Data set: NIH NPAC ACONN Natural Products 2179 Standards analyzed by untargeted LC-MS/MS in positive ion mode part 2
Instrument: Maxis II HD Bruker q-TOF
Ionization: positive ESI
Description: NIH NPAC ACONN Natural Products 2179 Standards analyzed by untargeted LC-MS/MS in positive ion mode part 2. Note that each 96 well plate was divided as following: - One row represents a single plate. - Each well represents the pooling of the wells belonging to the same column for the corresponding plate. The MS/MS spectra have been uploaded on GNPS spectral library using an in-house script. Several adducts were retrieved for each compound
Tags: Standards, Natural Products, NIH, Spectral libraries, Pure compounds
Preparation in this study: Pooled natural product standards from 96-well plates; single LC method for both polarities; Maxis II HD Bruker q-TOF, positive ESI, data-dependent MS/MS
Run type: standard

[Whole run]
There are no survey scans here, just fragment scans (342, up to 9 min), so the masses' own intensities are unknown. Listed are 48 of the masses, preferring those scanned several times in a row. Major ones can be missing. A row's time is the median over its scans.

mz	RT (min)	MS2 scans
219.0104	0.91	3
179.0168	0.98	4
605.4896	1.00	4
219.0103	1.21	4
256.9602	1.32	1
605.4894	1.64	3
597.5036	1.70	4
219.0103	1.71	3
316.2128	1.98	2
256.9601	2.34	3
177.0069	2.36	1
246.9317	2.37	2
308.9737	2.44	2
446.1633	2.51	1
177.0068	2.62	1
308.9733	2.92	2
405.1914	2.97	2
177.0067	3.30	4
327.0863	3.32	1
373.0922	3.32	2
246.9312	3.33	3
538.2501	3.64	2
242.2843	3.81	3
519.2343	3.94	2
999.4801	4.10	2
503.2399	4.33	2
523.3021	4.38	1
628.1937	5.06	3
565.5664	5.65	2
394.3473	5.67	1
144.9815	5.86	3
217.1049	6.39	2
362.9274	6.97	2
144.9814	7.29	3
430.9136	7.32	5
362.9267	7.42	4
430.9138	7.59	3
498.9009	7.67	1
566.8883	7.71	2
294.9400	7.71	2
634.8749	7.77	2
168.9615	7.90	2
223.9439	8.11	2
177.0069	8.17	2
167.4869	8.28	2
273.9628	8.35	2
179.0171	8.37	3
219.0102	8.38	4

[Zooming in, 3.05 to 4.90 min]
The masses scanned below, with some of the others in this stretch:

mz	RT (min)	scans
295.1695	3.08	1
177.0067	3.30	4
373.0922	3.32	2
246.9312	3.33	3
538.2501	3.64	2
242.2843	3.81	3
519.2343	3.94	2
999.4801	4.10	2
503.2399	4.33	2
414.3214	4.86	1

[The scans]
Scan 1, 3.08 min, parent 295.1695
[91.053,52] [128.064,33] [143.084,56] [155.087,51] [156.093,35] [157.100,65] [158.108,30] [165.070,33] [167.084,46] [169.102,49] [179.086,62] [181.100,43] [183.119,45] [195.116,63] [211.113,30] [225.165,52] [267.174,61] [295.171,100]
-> The ion is C20H23O2+.

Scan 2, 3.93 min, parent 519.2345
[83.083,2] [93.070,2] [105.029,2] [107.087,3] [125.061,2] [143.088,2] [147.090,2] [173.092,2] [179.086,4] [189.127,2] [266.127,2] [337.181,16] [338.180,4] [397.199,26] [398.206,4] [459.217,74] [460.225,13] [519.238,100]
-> C29H36NaO7+; most likely C29H36O7 as [M+Na]+. No structure assigned.
Ranked candidates for C29H36O7 [M+Na]+: CC(=O)OC1C2C(OC(=O)c3ccccc3)C(C)CC2(O)C(=O)C2(C)C3CC(C)(C)C(=O)C3CC12C (0.06); CC(=O)OC12CC(C)C(OC(=O)c3ccccc3)C1C=C(C)C(O)CC(=O)C(C)(C)C=CC(C)C2=O (0.04); something else (0.90)

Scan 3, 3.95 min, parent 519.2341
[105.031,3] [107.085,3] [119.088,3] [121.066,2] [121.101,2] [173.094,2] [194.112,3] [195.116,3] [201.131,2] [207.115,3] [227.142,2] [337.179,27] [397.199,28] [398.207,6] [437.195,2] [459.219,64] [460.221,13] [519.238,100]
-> C29H36NaO7+; most likely C29H36O7 as [M+Na]+. No structure assigned.
Ranked candidates for C29H36O7 [M+Na]+: CC(=O)OC1C2C(OC(=O)c3ccccc3)C(C)CC2(O)C(=O)C2(C)C3CC(C)(C)C(=O)C3CC12C (0.06); CC(=O)OC12CC(C)C(OC(=O)c3ccccc3)C1C=C(C)C(O)CC(=O)C(C)(C)C=CC(C)C2=O (0.04); something else (0.90)

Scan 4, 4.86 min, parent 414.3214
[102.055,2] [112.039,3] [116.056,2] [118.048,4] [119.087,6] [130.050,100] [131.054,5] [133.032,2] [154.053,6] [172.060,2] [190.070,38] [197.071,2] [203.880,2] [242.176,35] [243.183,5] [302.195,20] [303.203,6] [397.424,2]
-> C23H44NO5+; most likely C23H43NO5 as [M+H]+. No structure assigned.

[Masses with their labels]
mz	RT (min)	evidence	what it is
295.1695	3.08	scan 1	C20H23O2+
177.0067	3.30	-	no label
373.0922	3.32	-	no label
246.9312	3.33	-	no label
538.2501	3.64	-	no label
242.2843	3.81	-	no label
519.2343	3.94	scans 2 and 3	probably C29H36O7 [M+Na]+
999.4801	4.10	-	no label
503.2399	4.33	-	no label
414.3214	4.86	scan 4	probably C23H43NO5 [M+H]+